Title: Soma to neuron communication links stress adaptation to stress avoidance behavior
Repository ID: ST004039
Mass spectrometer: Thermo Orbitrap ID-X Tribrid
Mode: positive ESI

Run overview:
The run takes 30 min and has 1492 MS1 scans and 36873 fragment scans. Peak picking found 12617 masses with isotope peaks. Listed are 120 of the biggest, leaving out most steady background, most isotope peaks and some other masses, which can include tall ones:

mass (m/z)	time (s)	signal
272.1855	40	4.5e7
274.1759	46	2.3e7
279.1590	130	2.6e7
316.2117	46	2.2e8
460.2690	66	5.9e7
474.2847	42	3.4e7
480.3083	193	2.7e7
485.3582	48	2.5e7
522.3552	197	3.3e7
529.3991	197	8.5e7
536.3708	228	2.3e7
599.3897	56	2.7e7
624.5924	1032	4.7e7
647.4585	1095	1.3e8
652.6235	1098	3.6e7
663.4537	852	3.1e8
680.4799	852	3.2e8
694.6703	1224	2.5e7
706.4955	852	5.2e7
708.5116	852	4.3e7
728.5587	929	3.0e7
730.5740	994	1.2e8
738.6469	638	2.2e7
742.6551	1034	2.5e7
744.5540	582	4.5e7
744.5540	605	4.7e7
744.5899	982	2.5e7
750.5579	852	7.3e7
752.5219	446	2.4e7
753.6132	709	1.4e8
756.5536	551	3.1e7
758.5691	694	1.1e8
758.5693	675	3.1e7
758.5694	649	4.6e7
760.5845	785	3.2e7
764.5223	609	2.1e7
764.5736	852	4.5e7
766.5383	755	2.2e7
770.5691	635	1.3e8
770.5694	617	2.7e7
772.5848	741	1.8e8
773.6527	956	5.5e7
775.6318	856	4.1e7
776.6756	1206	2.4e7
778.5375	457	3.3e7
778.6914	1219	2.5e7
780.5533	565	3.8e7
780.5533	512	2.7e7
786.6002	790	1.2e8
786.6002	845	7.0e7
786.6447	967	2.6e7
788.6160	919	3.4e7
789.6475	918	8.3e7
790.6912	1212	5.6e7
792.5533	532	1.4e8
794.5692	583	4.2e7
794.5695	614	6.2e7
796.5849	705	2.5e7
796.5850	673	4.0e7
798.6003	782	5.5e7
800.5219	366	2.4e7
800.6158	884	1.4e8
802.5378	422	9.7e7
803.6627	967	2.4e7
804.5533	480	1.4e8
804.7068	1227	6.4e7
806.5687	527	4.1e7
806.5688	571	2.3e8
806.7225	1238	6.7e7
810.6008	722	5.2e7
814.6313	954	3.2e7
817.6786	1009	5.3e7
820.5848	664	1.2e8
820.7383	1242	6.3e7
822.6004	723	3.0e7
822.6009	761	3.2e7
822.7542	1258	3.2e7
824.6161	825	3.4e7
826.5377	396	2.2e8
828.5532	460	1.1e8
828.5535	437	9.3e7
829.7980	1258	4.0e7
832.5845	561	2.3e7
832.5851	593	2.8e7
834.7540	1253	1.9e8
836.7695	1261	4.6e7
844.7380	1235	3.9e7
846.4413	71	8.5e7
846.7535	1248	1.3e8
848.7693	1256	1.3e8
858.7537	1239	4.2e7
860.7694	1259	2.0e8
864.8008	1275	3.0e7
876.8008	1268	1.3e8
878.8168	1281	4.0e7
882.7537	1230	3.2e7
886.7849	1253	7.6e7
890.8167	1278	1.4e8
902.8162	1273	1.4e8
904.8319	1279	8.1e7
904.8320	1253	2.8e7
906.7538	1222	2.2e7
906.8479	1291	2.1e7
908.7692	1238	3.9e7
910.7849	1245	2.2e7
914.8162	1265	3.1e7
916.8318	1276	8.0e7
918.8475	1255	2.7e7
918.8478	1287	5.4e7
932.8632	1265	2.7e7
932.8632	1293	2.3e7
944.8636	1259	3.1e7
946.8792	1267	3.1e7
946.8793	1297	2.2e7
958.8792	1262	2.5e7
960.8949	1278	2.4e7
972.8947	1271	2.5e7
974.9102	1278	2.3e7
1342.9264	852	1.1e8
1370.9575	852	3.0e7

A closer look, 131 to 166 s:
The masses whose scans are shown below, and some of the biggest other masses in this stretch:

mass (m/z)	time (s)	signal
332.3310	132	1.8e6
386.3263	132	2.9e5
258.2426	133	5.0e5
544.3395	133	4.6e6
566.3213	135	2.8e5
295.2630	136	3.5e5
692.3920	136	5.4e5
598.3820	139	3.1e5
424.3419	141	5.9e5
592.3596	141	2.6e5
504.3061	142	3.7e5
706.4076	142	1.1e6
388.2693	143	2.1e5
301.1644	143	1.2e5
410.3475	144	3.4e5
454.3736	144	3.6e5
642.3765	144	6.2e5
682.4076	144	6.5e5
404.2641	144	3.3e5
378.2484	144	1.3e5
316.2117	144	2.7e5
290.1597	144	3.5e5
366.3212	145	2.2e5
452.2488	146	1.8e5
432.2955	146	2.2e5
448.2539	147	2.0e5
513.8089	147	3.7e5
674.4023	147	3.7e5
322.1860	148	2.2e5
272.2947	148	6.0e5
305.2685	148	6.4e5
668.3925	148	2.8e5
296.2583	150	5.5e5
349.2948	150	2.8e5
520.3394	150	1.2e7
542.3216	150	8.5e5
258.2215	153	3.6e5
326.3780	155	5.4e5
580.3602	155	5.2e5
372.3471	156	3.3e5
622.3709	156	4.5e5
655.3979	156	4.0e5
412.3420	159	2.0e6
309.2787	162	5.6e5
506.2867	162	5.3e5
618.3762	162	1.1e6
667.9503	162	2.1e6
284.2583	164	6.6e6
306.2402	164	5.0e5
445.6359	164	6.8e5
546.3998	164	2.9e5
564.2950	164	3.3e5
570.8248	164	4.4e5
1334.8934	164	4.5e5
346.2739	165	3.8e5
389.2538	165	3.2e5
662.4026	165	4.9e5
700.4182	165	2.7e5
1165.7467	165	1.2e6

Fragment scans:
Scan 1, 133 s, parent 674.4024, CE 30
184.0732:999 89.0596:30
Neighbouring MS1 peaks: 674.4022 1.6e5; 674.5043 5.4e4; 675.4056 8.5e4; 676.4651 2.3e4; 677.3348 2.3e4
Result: Probably PS 28:3, C34H60NO10P, as [M+H]+.
Peak formulas, by exact mass:
184.0732 C5H15NO4P+

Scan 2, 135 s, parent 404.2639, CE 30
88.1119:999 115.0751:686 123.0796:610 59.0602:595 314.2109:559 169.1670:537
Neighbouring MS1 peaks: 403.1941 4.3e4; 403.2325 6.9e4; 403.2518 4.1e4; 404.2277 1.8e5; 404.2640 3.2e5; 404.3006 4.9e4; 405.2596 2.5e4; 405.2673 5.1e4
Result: Tentative composition C20H38NO7+. A better scan would help confirm this.
Peak formulas, by exact mass:
88.1119 C5H14N+
115.0751 C6H11O2+
123.0796 C8H11O+
314.2109 C20H28NO2+

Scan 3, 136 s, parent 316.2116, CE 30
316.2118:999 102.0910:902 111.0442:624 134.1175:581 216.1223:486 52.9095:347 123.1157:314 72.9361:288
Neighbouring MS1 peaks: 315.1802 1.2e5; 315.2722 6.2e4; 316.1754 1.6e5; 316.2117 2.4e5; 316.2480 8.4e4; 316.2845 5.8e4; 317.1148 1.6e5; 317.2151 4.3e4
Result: Tentative composition C16H30NO5+. The spectrum may be mixed.
Peak formulas, by exact mass:
102.0910 C5H12NO+
111.0442 C6H7O2+
123.1157 C9H15+
134.1175 C6H16NO2+
216.1223 C10H18NO4+
316.2118 C16H30NO5+ precursor
Ranked candidates for C16H29NO5 [M+H]+:
42% COC(=O)CCC(=O)OCCN1C(C)(C)CC(O)CC1(C)C
58% not listed

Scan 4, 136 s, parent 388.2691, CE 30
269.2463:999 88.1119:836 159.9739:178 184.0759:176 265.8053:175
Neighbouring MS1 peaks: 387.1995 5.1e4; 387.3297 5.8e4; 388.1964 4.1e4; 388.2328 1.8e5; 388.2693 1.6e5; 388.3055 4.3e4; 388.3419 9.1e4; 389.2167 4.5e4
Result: Tentative composition C20H38NO6+. The spectrum may be mixed.
Peak formulas, by exact mass:
88.1119 C5H14N+
184.0759 C12H10NO+
269.2463 C17H33O2+
Ranked candidates for C20H34O6 [M+NH4]+:
14% TXB2, CCCCCC(O)C=CC1OC(O)CC(O)C1CC=CCCCC(=O)O
86% not listed

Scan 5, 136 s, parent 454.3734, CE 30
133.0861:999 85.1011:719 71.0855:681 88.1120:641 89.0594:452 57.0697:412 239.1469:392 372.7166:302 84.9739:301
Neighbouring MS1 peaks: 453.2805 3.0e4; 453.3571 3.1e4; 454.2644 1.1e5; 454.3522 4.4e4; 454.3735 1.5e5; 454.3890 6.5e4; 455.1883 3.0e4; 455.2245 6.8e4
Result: Tentative composition C23H52NO7+. The spectrum may be mixed.
Peak formulas, by exact mass:
57.0697 C4H9+
71.0855 C5H11+
85.1011 C6H13+
89.0594 C4H9O2+
133.0861 C6H13O3+

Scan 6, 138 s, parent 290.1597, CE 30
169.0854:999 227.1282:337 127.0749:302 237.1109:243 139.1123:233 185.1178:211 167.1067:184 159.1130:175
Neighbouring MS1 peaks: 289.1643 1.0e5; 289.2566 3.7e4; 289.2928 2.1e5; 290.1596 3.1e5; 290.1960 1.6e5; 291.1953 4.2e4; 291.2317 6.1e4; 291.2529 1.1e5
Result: Likely formula C13H20O6 ([M+NH4]+, ion C13H24NO6+).
Peak formulas, by exact mass:
127.0749 C7H11O2+
139.1123 C9H15O+
167.1067 C10H15O2+
169.0854 C9H13O3+
185.1178 C10H17O3+
227.1282 C12H19O4+ loss of CH5NO2
237.1109 C13H17O4+ loss of 2 H2O + NH3

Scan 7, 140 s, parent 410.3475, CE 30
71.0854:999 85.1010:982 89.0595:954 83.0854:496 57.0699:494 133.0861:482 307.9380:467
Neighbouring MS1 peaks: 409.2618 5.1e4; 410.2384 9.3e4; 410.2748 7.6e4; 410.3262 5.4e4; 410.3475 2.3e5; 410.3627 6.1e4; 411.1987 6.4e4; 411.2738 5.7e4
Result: Likely formula C21H44O6 ([M+NH4]+, ion C21H48NO6+).
Peak formulas, by exact mass:
57.0699 C4H9+
71.0854 C5H11+
83.0854 C6H11+
85.1010 C6H13+
Ranked candidates for C21H44O6 [M+NH4]+:
9% CCCCCCCCCCOCC(C)OCCOCCOCCOCCO (in silico)
5% CCCCCCCCCCOCCCOCCOCCOCCOCCO (in silico)
86% not listed

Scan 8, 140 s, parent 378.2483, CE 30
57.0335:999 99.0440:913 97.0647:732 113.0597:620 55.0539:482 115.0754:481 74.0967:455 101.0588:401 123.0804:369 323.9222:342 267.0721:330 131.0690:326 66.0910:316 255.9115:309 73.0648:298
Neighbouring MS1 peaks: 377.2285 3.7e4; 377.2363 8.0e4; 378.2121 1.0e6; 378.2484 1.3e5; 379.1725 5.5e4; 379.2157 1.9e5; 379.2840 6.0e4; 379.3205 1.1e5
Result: Composition C18H36NO7+; not identified further.
Peak formulas, by exact mass:
55.0539 C4H7+
57.0335 C3H5O+
73.0648 C4H9O+
97.0647 C6H9O+
99.0440 C5H7O2+
101.0588 C5H9O2+
113.0597 C6H9O2+
115.0754 C6H11O2+
123.0804 C8H11O+

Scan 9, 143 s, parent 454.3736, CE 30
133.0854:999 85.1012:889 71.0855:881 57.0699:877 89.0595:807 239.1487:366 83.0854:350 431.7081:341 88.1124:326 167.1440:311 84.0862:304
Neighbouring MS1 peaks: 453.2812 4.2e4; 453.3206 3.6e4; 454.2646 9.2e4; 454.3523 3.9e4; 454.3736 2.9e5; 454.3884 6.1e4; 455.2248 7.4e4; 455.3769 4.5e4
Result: Composition C23H52NO7+; not identified further. Likely class: Organooxygen compounds.
Peak formulas, by exact mass:
57.0699 C4H9+
71.0855 C5H11+
83.0854 C6H11+
85.1012 C6H13+
89.0595 C4H9O2+
133.0854 C6H13O3+
239.1487 C10H23O6+

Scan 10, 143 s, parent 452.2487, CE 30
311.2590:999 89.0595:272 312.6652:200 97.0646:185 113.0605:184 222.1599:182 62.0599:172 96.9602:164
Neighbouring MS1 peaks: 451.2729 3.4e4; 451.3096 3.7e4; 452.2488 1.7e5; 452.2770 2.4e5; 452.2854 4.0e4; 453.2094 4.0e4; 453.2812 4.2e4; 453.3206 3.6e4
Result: Small ions: 97.0646 C6H9O+, 89.0595 C4H9O2+, 62.0599 C2H8NO+. Formula: undetermined. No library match. The spectrum may be mixed.

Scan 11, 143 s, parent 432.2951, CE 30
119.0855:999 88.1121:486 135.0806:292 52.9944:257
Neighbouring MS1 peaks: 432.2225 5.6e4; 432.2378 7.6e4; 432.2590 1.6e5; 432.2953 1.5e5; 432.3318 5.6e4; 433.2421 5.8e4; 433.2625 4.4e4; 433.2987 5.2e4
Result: Tentative composition C22H42NO7+. A better scan would help confirm this. The spectrum may be mixed.
Peak formulas, by exact mass:
88.1121 C5H14N+
119.0855 C9H11+
135.0806 C9H11O+

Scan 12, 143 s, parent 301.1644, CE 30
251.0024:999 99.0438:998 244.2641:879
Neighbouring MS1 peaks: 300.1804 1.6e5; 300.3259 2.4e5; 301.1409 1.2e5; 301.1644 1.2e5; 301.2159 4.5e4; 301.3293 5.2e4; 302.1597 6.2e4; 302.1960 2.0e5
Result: Tentative composition C15H25O6+. This ion alone may not settle the call. The spectrum may be mixed.

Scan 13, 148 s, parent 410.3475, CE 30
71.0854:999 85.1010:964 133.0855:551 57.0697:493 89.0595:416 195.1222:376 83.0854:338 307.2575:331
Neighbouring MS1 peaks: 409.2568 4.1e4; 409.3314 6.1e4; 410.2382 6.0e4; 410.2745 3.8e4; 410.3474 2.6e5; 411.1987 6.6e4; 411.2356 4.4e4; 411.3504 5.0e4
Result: Likely formula C21H44O6 ([M+NH4]+, ion C21H48NO6+).
Peak formulas, by exact mass:
57.0697 C4H9+
71.0854 C5H11+
83.0854 C6H11+
85.1010 C6H13+
195.1222 C8H19O5+
Ranked candidates for C21H44O6 [M+NH4]+:
9% CCCCCCCCCCOCC(C)OCCOCCOCCOCCO (in silico)
5% CCCCCCCCCCOCCCOCCOCCOCCOCCO (in silico)
86% not listed

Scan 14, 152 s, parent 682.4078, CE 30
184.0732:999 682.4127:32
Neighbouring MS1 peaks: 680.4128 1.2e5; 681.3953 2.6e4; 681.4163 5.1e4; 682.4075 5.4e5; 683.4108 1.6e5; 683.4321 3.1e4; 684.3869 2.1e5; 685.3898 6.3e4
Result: Tentatively the lipid PS 30:4 (C36H62NO10P, [M+H-H2O]+). A better scan would help confirm this.
Peak formulas, by exact mass:
184.0732 C5H15NO4P+
682.4127 C36H61NO9P+ precursor

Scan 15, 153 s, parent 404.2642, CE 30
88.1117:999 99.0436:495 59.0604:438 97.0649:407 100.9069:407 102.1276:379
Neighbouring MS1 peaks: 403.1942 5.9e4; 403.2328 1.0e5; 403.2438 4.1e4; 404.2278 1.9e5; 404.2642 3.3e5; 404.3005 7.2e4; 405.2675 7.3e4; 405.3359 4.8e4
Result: Tentative composition C20H38NO7+. A better scan would help confirm this.
Peak formulas, by exact mass:
88.1117 C5H14N+
97.0649 C6H9O+
99.0436 C5H7O2+
102.1276 C6H16N+

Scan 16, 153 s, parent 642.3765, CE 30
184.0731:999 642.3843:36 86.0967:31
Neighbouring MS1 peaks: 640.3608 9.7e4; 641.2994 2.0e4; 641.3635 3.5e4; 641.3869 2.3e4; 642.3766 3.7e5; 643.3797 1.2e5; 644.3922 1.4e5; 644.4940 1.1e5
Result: Tentative composition C33H57NO9P+. A better scan would help confirm this.
Peak formulas, by exact mass:
184.0731 C5H15NO4P+

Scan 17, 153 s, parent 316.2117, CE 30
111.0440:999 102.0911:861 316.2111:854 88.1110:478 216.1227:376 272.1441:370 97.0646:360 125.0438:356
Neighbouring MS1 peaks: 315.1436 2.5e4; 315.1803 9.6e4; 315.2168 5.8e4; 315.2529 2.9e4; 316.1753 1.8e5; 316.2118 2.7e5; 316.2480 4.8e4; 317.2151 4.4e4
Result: Tentative composition C16H30NO5+.
Peak formulas, by exact mass:
88.1110 C5H14N+
97.0646 C6H9O+
102.0911 C5H12NO+
111.0440 C6H7O2+
125.0438 C3H9O5+
216.1227 C10H18NO4+
316.2111 C16H30NO5+ precursor

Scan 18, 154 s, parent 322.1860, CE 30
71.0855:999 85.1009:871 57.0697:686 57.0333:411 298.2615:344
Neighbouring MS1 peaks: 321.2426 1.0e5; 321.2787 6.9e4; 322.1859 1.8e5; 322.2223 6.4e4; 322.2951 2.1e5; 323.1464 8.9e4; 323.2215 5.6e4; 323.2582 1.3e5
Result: Tentative composition C14H28NO7+. This ion alone may not settle the call. The spectrum may be mixed.
Peak formulas, by exact mass:
57.0333 C3H5O+
57.0697 C4H9+
71.0855 C5H11+
85.1009 C6H13+

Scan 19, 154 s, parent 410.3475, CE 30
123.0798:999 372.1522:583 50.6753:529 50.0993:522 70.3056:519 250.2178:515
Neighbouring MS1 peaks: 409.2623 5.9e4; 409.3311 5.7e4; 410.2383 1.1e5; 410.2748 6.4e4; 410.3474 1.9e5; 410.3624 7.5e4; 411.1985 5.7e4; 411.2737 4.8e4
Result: Composition C21H48NO6+; not identified further. A better scan would help confirm this. Some main peaks are unassigned, so the spectrum may be mixed. The spectrum may be mixed.

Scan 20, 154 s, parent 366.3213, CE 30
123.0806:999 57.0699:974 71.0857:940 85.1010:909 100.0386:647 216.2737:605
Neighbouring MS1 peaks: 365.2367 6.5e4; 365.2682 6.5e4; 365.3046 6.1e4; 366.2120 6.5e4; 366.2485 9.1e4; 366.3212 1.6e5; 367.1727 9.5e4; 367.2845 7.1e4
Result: Tentative composition C19H44NO5+. The spectrum may be mixed.
Peak formulas, by exact mass:
57.0699 C4H9+
71.0857 C5H11+
85.1010 C6H13+
123.0806 C8H11O+

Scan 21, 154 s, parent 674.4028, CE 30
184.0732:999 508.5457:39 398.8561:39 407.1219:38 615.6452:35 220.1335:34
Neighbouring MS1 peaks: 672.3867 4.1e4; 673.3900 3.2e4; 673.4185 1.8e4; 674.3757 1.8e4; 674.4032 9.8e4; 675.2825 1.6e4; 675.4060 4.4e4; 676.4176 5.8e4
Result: Tentatively the lipid PC 26:4;O2 (C34H60NO10P, [M+H]+).
Peak formulas, by exact mass:
184.0732 C5H15NO4P+

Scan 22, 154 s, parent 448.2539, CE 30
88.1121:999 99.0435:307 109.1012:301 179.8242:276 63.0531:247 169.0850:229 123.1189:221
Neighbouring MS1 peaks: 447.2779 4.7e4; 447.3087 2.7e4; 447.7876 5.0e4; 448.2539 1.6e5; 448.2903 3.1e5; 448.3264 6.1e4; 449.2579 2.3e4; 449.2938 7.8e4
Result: Candidate ion formulas, none certain: C21H38NO9+, score 0.51. If C21H38NO9+: assigned ions: 169.0850 C9H13O3+, 109.1012 C8H13+, 99.0435 C5H7O2+. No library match. The spectrum may be mixed.

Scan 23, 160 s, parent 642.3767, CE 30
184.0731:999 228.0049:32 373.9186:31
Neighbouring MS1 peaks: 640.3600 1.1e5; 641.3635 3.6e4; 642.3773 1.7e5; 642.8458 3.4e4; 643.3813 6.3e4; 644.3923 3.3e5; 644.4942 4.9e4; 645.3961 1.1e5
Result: Tentative composition C33H57NO9P+. A better scan would help confirm this.
Peak formulas, by exact mass:
184.0731 C5H15NO4P+

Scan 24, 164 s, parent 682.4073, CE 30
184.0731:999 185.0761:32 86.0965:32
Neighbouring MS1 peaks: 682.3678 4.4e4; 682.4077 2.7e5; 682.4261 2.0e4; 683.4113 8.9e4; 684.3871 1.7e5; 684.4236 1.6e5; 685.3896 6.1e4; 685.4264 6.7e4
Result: Probably PS 30:4, C36H62NO10P, as [M+H-H2O]+. A better scan would help confirm this.
Peak formulas, by exact mass:
184.0731 C5H15NO4P+

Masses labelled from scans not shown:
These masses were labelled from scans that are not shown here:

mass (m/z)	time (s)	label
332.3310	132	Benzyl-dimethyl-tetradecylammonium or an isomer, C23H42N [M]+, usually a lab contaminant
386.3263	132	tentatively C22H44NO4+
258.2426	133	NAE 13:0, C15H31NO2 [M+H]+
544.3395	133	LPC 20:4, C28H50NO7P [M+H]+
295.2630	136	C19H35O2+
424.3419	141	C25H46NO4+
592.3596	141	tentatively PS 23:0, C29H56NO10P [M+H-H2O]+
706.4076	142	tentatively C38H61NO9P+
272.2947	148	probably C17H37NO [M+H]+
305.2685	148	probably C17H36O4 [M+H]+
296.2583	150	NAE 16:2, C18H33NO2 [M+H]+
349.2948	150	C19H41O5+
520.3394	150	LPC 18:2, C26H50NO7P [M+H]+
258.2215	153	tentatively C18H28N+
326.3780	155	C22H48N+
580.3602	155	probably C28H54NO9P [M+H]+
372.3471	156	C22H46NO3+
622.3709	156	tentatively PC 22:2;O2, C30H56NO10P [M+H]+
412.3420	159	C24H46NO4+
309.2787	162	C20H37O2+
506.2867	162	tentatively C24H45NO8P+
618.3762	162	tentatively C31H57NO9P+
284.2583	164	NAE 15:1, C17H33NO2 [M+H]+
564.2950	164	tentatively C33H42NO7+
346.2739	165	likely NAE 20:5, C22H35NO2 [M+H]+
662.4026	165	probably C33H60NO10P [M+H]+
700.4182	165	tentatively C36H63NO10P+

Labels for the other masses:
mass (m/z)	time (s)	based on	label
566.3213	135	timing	probably [M+Na]+ of the molecule that gives 544.3395 (LPC 20:4)
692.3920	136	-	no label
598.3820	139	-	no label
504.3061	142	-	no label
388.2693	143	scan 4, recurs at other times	tentatively C20H38NO6+ (the spectrum may be mixed) (perhaps background, or a peak's tail)
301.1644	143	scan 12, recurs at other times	tentatively C15H25O6+ (the spectrum may be mixed) (perhaps background, or a peak's tail)
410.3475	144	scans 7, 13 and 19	probably C21H44O6 [M+NH4]+
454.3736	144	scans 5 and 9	tentatively C23H52NO7+ (the spectrum may be mixed)
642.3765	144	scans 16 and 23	tentatively C33H57NO9P+
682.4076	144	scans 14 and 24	likely PS 30:4, C36H62NO10P [M+H-H2O]+
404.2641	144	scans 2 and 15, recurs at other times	tentatively C20H38NO7+ (perhaps background, or a peak's tail)
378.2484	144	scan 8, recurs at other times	C18H36NO7+ (perhaps background, or a peak's tail)
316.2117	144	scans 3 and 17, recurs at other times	tentatively C16H30NO5+ (the spectrum may be mixed) (perhaps background, or a peak's tail)
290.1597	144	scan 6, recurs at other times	probably C13H20O6 [M+NH4]+ (perhaps background, or a peak's tail)
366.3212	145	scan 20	tentatively C19H44NO5+ (the spectrum may be mixed)
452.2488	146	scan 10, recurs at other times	no label (perhaps background, or a peak's tail)
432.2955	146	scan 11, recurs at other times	tentatively C22H42NO7+ (the spectrum may be mixed) (perhaps background, or a peak's tail)
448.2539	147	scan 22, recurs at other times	no label (perhaps background, or a peak's tail)
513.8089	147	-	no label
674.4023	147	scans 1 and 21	likely PS 28:3, C34H60NO10P [M+H]+
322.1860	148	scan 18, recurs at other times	tentatively C14H28NO7+ (the spectrum may be mixed) (perhaps background, or a peak's tail)
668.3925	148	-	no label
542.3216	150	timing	probably [M+Na]+ of the molecule that gives 520.3394 (LPC 18:2)
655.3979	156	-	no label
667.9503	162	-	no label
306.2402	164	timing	probably [M+Na]+ of the molecule that gives 284.2583 (NAE 15:1)
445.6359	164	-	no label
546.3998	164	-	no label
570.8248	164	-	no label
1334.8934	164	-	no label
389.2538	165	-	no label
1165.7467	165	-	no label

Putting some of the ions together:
- At 133 s, 2 masses probably come from one molecule, LPC 20:4 (C28H50NO7P): 544.3395 [M+H]+ and 566.3213 [M+Na]+.
- At 150 s, 2 masses probably come from one molecule, LPC 18:2 (C26H50NO7P): 520.3394 [M+H]+ and 542.3216 [M+Na]+.
- At 164 s, 2 masses probably come from one molecule, NAE 15:1 (C17H33NO2): 284.2583 [M+H]+ and 306.2402 [M+Na]+.